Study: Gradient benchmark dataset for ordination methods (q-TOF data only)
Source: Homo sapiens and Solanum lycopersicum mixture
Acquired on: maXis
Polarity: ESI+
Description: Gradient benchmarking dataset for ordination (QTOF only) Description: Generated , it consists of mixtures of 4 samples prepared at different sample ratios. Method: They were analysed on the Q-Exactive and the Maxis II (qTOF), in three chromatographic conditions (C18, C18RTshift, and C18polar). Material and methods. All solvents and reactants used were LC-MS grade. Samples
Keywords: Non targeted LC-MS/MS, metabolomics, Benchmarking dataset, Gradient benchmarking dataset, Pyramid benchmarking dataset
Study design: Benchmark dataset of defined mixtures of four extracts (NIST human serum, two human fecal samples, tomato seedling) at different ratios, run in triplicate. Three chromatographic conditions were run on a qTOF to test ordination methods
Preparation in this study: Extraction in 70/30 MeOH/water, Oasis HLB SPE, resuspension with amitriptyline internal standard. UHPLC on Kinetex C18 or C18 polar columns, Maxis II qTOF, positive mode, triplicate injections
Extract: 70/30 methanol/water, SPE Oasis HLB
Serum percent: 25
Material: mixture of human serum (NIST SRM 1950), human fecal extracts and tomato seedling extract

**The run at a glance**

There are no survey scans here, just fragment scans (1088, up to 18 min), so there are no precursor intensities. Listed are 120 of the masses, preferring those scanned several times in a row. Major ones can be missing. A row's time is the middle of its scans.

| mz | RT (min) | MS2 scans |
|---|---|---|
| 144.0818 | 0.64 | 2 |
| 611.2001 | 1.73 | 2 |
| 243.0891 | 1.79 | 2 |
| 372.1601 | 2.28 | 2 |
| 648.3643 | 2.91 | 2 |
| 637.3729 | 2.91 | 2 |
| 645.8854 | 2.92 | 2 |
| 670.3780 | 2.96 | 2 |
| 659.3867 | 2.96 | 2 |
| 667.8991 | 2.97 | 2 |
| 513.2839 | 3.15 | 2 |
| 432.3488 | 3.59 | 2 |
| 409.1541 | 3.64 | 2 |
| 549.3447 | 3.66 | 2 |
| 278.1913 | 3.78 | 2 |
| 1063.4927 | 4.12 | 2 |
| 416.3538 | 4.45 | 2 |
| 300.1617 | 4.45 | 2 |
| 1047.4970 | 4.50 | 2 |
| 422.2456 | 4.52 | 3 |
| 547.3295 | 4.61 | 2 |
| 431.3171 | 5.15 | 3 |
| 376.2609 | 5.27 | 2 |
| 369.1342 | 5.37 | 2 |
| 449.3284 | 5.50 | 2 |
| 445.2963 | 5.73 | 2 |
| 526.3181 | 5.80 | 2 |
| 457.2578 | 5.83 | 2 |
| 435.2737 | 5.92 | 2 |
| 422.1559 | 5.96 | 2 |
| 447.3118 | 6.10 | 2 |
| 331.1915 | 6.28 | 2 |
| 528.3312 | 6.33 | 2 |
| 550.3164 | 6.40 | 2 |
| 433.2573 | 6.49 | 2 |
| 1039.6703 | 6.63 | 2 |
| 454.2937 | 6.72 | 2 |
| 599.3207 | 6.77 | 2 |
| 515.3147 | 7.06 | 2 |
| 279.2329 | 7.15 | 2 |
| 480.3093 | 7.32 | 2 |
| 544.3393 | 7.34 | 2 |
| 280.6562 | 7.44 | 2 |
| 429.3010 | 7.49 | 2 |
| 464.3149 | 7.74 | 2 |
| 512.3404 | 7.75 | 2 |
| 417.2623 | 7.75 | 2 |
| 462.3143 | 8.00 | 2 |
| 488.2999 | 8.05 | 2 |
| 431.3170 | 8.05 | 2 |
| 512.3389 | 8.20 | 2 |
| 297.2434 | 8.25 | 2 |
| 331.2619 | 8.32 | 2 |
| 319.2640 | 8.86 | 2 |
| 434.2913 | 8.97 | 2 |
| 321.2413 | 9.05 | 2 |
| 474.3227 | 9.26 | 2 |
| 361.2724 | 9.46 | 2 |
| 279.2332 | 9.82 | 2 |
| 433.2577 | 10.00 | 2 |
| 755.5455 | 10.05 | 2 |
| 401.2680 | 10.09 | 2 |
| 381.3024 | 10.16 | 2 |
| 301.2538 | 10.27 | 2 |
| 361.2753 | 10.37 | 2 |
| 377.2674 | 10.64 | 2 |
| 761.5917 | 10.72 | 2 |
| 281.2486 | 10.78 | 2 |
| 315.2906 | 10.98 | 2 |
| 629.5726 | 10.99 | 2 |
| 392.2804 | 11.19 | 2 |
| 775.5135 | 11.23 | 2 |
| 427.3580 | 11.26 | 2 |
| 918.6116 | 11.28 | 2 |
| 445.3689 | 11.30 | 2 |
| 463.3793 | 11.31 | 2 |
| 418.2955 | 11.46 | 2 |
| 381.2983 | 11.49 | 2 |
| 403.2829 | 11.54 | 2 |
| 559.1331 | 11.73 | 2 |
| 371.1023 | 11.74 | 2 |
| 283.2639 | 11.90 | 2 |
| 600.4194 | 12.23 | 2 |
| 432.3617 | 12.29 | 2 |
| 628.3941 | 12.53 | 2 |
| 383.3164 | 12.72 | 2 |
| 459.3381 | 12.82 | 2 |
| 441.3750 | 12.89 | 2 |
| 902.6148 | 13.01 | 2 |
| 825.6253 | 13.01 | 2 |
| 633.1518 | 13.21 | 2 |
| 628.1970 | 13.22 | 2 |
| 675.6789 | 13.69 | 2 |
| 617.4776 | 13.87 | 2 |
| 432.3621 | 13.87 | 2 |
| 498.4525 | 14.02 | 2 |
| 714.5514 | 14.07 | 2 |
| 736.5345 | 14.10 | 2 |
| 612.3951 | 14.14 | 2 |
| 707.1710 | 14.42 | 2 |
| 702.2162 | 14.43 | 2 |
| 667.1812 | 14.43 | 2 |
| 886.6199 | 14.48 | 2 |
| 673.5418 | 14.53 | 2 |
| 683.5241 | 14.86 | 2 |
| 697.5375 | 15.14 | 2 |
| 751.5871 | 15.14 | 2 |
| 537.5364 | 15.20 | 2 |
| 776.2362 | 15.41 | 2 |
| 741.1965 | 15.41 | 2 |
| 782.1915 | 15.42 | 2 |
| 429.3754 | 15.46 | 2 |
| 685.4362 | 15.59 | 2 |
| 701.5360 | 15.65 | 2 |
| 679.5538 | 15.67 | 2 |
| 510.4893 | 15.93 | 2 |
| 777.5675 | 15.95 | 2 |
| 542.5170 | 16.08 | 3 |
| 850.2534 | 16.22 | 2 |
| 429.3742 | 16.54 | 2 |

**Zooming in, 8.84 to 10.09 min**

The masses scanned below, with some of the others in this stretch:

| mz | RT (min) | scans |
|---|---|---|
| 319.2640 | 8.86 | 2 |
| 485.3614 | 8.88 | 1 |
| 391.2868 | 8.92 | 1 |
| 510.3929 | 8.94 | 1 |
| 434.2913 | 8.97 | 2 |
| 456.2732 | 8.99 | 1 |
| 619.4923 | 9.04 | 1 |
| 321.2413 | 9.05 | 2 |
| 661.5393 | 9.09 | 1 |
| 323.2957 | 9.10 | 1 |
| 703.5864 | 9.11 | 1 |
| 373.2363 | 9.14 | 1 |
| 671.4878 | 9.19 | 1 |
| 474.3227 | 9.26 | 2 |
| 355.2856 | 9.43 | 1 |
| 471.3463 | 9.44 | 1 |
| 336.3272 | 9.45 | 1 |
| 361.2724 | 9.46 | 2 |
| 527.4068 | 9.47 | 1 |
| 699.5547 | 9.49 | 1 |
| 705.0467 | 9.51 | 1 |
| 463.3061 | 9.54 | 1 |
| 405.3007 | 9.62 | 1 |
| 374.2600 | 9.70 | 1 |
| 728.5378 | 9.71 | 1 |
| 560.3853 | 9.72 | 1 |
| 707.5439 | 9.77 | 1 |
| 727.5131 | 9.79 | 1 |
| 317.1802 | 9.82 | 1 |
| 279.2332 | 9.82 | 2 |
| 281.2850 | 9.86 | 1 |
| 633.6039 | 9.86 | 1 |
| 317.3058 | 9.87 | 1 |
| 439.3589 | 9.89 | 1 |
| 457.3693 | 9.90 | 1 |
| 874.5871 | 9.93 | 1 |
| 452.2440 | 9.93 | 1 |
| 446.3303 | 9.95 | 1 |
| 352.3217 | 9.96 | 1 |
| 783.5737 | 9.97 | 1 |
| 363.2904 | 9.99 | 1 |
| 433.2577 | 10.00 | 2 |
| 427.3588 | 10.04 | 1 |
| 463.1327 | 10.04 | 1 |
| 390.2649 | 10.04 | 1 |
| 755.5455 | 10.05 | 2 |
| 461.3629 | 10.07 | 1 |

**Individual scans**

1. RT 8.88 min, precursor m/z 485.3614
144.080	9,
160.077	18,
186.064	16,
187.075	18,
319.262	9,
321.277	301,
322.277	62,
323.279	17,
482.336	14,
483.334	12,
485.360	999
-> Ion C29H50NaO4+, likely [M+Na]+ of C29H50O4; structure open. Another ion of the same compound would help confirm this. (p = 0.90).
Peaks:
485.360 = C29H50NaO4+ (precursor)
187.075 = C12H11O2+

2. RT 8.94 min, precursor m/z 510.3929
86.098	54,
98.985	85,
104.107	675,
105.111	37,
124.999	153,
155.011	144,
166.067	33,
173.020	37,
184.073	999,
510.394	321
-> Tentative: LPC O-18:0 (C26H56NO6P, [M+H]+).
Peaks:
510.394 = C26H57NO6P+ (precursor)
184.073 = C5H15NO4P+
124.999 = C2H6O4P+
104.107 = C5H14NO+
98.985 = H4O4P+

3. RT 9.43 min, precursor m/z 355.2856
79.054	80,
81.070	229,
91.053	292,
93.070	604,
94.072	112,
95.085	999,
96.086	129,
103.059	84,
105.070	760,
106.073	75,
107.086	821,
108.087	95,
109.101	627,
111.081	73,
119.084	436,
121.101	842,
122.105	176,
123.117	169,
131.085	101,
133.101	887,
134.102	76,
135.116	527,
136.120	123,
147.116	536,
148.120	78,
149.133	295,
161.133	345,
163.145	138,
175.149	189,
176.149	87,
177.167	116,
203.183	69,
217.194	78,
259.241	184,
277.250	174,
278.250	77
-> Level 3: related to the [M+H]+ ion of Avocadene 2-acetate, C=CCCCCCCCCCCCC(O)CC(CO)OC(C)=O, with +C2H2 (+26.0157 Da). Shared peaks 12, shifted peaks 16. Formula C21H38O4, [M+H]+. Treat the relationship as a lead only.
Peaks:
259.241 = C19H31+
175.149 = C13H19+
161.133 = C12H17+
149.133 = C11H17+
147.116 = C11H15+
135.116 = C10H15+
133.101 = C10H13+
131.085 = C10H11+
123.117 = C9H15+
121.101 = C9H13+
111.081 = C7H11O+
109.101 = C8H13+
107.086 = C8H11+
105.070 = C8H9+
95.085 = C7H11+
93.070 = C7H9+
91.053 = C7H7+
81.070 = C6H9+
79.054 = C6H7+

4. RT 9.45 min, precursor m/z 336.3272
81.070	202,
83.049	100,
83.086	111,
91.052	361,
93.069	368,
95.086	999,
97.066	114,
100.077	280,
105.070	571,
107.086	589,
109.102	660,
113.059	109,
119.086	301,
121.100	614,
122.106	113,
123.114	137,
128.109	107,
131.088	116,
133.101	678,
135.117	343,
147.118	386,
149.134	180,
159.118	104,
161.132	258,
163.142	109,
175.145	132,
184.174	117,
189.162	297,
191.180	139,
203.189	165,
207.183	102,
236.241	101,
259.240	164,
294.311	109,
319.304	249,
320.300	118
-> Composition C22H42NO+; not identified further. (p = 0.95).
Peaks:
191.180 = C14H23+ (loss of C8H19NO)
161.132 = C12H17+
147.118 = C11H15+
135.117 = C10H15+
133.101 = C10H13+
121.100 = C9H13+
119.086 = C9H11+
109.102 = C8H13+
107.086 = C8H11+
105.070 = C8H9+
95.086 = C7H11+
83.086 = C6H11+
83.049 = C5H7O+
81.070 = C6H9+

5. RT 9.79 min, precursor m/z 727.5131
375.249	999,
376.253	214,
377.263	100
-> Tentative composition C42H72NaO8+. (p = 0.86).
Peaks:
375.249 = C21H36NaO4+

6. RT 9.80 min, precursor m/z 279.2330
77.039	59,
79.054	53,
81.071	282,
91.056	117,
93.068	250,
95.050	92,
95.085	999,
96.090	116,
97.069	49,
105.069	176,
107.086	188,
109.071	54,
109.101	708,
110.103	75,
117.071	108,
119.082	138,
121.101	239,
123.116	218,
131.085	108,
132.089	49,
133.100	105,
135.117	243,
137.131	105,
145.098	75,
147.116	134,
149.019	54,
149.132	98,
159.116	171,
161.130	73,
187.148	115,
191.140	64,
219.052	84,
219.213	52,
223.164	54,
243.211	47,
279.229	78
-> Probably FA 18:3, C18H30O2, as [M+H]+. (p = 0.80).
Peaks:
279.229 = C18H31O2+ (precursor)
243.211 = C18H27+ (loss of 2 H2O)
149.132 = C11H17+ (loss of C7H14O2)
147.116 = C11H15+ (loss of C7H16O2)
135.117 = C10H15+ (loss of C8H16O2)
131.085 = C10H11+
121.101 = C9H13+ (loss of C9H18O2)
117.071 = C9H9+
109.101 = C8H13+ (loss of C10H18O2)
107.086 = C8H11+ (loss of C10H20O2)
105.069 = C8H9+ (loss of C10H22O2)
95.085 = C7H11+ (loss of C11H20O2)
95.050 = C6H7O+ (loss of C12H24O)
79.054 = C6H7+
77.039 = C6H5+

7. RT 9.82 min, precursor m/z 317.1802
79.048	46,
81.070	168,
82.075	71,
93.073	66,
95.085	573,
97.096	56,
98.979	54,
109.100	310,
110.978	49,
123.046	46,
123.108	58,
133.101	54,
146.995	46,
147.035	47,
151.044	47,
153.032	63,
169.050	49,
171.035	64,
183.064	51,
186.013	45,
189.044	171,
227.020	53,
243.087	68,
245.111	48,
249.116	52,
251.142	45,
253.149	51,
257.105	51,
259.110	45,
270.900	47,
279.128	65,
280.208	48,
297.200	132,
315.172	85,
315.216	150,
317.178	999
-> Low-mass fragments fit 109.100 C8H13+, 95.085 C7H11+, 81.070 C6H9+. No formula scored well. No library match.

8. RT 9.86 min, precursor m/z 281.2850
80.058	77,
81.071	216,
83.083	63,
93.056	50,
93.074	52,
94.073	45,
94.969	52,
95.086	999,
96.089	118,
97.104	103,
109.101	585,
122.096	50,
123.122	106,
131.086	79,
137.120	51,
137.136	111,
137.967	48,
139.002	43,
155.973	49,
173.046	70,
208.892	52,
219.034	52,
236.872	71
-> Ion C19H37O+, likely [M+H]+ of C19H36O; structure open. A better scan would help confirm this. (p = 0.82).
Peaks:
109.101 = C8H13+ (loss of C11H24O)
95.086 = C7H11+ (loss of C12H26O)

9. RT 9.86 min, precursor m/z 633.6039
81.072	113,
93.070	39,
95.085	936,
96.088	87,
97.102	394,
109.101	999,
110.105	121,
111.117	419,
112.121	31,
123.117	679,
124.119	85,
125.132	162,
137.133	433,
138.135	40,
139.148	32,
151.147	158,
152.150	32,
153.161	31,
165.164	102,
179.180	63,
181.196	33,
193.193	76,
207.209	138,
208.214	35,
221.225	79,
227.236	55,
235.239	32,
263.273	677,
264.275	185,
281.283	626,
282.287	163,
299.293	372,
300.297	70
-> Tentative composition C38H81O6+. Another ion of the same compound would help confirm this. (p = 0.52).
Peaks:
299.293 = C19H39O2+
281.283 = C19H37O+
263.273 = C19H35+
179.180 = C13H23+
165.164 = C12H21+
151.147 = C11H19+
137.133 = C10H17+
125.132 = C9H17+
123.117 = C9H15+
111.117 = C8H15+
109.101 = C8H13+
97.102 = C7H13+
95.085 = C7H11+

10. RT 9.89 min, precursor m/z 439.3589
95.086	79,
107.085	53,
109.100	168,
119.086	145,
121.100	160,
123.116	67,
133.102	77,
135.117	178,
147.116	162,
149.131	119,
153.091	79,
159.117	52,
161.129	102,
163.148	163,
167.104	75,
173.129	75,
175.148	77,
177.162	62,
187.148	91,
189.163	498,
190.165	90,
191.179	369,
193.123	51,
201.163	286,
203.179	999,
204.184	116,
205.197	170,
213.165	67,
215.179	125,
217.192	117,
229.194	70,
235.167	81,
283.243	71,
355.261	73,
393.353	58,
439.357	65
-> Composition C30H47O2+; not identified further. A better scan would help confirm this. (p = 0.98).
Peaks:
439.357 = C30H47O2+ (precursor)
393.353 = C29H45+ (loss of CH2O2)
283.243 = C21H31+ (loss of C9H16O2)
229.194 = C17H25+
215.179 = C16H23+
213.165 = C16H21+
203.179 = C15H23+
193.123 = C12H17O2+
191.179 = C14H23+
187.148 = C14H19+
175.148 = C13H19+
163.148 = C12H19+
159.117 = C12H15+
153.091 = C9H13O2+
147.116 = C11H15+
135.117 = C10H15+
133.102 = C10H13+
119.086 = C9H11+
109.100 = C8H13+
107.085 = C8H11+
95.086 = C7H11+

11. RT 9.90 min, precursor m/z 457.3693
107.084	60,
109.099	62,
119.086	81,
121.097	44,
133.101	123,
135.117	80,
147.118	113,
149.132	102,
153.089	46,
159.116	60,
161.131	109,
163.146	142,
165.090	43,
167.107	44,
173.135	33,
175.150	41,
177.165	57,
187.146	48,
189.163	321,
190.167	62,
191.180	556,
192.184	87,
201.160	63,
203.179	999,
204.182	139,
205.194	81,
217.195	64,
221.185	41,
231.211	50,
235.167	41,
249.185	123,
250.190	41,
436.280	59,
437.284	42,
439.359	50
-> Tentatively Oleanolic acid, CC1(C)CCC2(C(=O)O)CCC3(C)C(=CCC4C5(C)CCC(O)C(C)(C)C5CCC43C)C2C1 or a related isomer (C30H48O3, [M+H]+). (p = 0.69).
Candidates for C30H48O3 [M+H]+, with the chance of each:
Oleanolic acid, CC1(C)CCC2(C(=O)O)CCC3(C)C(=CCC4C5(C)CCC(O)C(C)(C)C5CCC43C)C2C1 0.11
Ursolic acid, CC1CCC2(C(=O)O)CCC3(C)C(=CCC4C5(C)CCC(O)C(C)(C)C5CCC43C)C2C1C 0.11
Katonic acid, CC1(C(=O)O)CCC2(C)CCC3(C)C(=CCC4C5(C)CCC(O)C(C)(C)C5CCC43C)C2C1 0.07
Ursolic acid (Malol), CC1CC(C(=O)O)C2CCC3(C)C(=CCC4C5(C)CCC(O)C(C)(C)C5CCC43C)C2C1C 0.05
Oleanolic Acid (Caryophyllin), CC1(C)CC(C(=O)O)C2CCC3(C)C(=CCC4C5(C)CCC(O)C(C)(C)C5CCC43C)C2C1 0.05
other 0.61
Peaks:
439.359 = C30H47O2+ (loss of H2O)
249.185 = C16H25O2+
231.211 = C17H27+
217.195 = C16H25+
205.194 = C15H25+
203.179 = C15H23+
191.180 = C14H23+
189.163 = C14H21+
167.107 = C10H15O2+
165.090 = C10H13O2+
159.116 = C12H15+
149.132 = C11H17+
135.117 = C10H15+
133.101 = C10H13+
119.086 = C9H11+

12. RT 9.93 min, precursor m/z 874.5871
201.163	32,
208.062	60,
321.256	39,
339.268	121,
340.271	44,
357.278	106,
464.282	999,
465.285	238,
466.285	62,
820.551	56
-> Ion C50H84NO9S+, likely [M+H]+ of C50H83NO9S; structure open. (p = 0.88).
Candidates for C50H83NO9S [M+H]+, with the chance of each:
CC(CCC(=O)OC1CCC2(C)C(CCC3C2CC(O)C2(C)C(C(C)CCC(=O)NCCS(=O)(=O)O)CCC32)C1)C1CCC2C3C(O)CC4CC(O)CCC4(C)C3CCC12C 0.21
CC(CCC(=O)OC1CCC2(C)C(C1)CC(O)C1C2CCC2(C)C(C(C)CCC(=O)NCCS(=O)(=O)O)CCC12)C1CCC2C3C(O)CC4CC(O)CCC4(C)C3CCC12C 0.15
CC(CCC(=O)OC1CCC2(C)C(CCC3C2CC(O)C2(C)C(C(C)CCC(=O)NCCS(=O)(=O)O)CCC32)C1)C1CCC2C3CCC4CC(O)CCC4(C)C3CC(O)C12C (in silico) 0.04
CC(CCC(=O)OC1CC2CC(O)CCC2(C)C2CCC3(C)C(C(C)CCC(=O)NCCS(=O)(=O)O)CCC3C12)C1CCC2C3C(O)CC4CC(O)CCC4(C)C3CCC12C 0.03
other 0.57
Peaks:
357.278 = C24H37O2+
339.268 = C24H35O+

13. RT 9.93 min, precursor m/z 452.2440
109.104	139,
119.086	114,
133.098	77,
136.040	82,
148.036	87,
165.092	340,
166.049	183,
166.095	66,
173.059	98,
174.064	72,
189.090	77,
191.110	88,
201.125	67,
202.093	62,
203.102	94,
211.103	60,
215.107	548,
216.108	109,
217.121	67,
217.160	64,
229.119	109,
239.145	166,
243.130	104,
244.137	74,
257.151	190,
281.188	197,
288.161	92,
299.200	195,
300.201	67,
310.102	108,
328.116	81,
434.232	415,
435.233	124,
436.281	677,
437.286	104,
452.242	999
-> Precursor loses H2O to 434.232. No formula scored well. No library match.

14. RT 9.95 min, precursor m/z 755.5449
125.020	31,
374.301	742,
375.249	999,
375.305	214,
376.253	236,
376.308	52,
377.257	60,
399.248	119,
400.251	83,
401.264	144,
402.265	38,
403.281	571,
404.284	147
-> Tentative formulas, best first: C41H75N2O10+, score 0.12. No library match.

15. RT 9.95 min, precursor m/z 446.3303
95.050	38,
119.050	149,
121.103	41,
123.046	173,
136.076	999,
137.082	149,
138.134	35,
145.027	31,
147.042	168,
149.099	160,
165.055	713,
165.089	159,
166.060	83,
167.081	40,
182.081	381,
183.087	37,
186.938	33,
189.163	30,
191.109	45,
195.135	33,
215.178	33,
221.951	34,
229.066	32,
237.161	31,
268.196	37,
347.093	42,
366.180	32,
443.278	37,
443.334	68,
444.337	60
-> Composition C27H44NO4+; not identified further. A better scan would help confirm this. (p = 0.96).
Peaks:
182.081 = C9H12NO3+
165.055 = C9H9O3+
136.076 = C8H10NO+
119.050 = C8H7O+

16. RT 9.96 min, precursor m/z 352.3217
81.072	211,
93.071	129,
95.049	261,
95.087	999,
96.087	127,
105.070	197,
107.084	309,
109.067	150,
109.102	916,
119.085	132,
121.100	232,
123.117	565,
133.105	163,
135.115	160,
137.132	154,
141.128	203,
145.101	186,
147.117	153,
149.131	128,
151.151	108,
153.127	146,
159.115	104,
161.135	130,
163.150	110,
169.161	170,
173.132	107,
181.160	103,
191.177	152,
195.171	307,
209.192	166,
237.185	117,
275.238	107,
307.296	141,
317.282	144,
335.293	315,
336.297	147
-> Tentative composition C22H42NO2+. A better scan would help confirm this. (p = 0.78).
Peaks:
335.293 = C22H39O2+ (loss of NH3)
275.238 = C19H31O+
237.185 = C15H25O2+ (loss of C7H17N)
173.132 = C13H17+
153.127 = C10H17O+ (loss of C12H25NO)
147.117 = C11H15+
145.101 = C11H13+
137.132 = C10H17+
123.117 = C9H15+
119.085 = C9H11+
109.102 = C8H13+
105.070 = C8H9+
95.087 = C7H11+
95.049 = C6H7O+
93.071 = C7H9+

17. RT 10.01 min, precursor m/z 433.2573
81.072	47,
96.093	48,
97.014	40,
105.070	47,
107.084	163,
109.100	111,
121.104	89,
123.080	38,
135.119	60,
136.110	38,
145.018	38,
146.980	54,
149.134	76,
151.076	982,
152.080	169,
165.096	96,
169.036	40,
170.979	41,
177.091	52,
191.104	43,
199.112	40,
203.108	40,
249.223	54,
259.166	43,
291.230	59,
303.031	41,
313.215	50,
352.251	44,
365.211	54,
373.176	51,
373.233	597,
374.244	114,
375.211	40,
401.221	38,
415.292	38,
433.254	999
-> Tentative composition C23H38NaO6+. A better scan would help confirm this. (p = 0.78).
Peaks:
433.254 = C23H38NaO6+ (precursor)
291.230 = C17H32NaO2+ (loss of C6H6O4)
259.166 = C15H24NaO2+ (loss of C8H14O4)
203.108 = C13H15O2+
199.112 = C14H15O+
191.104 = C10H16NaO2+
177.091 = C11H13O2+
151.076 = C9H11O2+
109.100 = C8H13+
105.070 = C8H9+

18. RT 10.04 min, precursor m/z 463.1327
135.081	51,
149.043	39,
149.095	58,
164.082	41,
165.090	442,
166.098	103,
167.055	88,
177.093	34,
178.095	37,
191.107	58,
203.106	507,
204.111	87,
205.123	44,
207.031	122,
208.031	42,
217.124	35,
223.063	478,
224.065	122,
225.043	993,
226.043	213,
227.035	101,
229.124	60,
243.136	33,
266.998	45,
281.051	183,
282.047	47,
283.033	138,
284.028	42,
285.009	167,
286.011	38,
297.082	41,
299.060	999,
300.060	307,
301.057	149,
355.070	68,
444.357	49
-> Low-mass fragments fit 135.081 C9H11O+. No formula scored well. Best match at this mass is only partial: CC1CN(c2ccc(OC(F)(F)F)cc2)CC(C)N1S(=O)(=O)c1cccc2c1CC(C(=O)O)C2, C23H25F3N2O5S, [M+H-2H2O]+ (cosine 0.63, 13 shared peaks).

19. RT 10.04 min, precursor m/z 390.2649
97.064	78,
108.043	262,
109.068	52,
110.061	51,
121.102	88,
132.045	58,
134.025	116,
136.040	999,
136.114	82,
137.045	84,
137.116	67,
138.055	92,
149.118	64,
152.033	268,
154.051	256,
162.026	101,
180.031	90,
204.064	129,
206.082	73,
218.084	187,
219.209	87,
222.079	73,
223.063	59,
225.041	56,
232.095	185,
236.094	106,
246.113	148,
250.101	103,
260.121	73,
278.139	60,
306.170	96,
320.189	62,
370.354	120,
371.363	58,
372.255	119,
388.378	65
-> Composition C23H36NO4+; not identified further.

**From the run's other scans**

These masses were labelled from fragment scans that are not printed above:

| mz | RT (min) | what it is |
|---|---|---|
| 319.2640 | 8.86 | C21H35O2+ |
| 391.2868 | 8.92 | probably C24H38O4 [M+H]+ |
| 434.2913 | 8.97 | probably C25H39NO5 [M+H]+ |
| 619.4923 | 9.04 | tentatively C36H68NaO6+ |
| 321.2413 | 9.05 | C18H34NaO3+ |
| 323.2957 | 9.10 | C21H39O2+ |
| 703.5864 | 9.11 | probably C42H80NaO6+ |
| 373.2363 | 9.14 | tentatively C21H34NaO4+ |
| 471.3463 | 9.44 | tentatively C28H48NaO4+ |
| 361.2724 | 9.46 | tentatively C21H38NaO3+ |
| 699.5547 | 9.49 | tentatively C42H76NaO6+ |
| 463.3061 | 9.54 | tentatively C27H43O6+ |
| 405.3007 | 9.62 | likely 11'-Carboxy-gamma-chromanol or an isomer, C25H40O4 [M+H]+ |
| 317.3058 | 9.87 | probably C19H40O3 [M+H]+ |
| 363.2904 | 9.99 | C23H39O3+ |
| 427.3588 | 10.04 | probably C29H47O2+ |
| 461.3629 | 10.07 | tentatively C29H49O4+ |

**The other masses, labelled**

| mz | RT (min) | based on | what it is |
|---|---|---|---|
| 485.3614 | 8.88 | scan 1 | probably C29H50O4 [M+Na]+ |
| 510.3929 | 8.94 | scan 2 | tentatively LPC O-18:0 or an isomer, C26H56NO6P [M+H]+ |
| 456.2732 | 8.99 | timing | probably [M+Na]+ of the molecule that gives 434.2913 (C25H39NO5) |
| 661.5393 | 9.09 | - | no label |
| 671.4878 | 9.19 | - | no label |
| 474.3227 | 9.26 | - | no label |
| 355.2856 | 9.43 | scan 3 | probably C21H38O4 [M+H]+ |
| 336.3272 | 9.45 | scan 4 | C22H42NO+ |
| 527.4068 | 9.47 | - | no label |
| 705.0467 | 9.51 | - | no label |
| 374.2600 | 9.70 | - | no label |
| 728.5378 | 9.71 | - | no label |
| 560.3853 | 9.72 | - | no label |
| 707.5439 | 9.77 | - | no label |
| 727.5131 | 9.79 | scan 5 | tentatively C42H72NaO8+ |
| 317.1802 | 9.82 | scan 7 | no label |
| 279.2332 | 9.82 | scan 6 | likely FA 18:3, C18H30O2 [M+H]+ |
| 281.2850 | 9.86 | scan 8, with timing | probably [M+H-2H2O]+ of the molecule that gives 317.3058 (C19H40O3) |
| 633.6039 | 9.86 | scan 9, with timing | probably [2M+H]+ of the molecule that gives 317.3058 (C19H40O3) |
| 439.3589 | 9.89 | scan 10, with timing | probably [M+H-H2O]+ of the molecule that gives 457.3693 (tentatively Oleanolic acid or an isomer) |
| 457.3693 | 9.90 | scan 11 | tentatively Oleanolic acid or an isomer, C30H48O3 [M+H]+ |
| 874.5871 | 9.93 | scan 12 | probably C50H83NO9S [M+H]+ |
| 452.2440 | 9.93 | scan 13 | no label |
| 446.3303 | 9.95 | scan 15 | probably C27H44NO4+ |
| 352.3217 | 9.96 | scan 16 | tentatively C22H42NO2+ |
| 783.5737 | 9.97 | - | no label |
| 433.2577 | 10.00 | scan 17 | tentatively C23H38NaO6+ |
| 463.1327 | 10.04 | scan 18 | no label |
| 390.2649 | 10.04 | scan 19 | probably C23H36NO4+ |
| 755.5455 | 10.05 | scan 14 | no label |

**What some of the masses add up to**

- At 8.97 min, 2 masses probably come from one molecule, C25H39NO5: 434.2913 [M+H]+ and 456.2732 [M+Na]+.
- At 9.87 min, 3 masses probably come from one molecule, C19H40O3: 317.3058 [M+H]+, 281.2850 [M+H-2H2O]+ and 633.6039 [2M+H]+.
- At 9.90 min, 2 masses probably come from one molecule, tentatively Oleanolic acid or an isomer (C30H48O3): 457.3693 [M+H]+ and 439.3589 [M+H-H2O]+.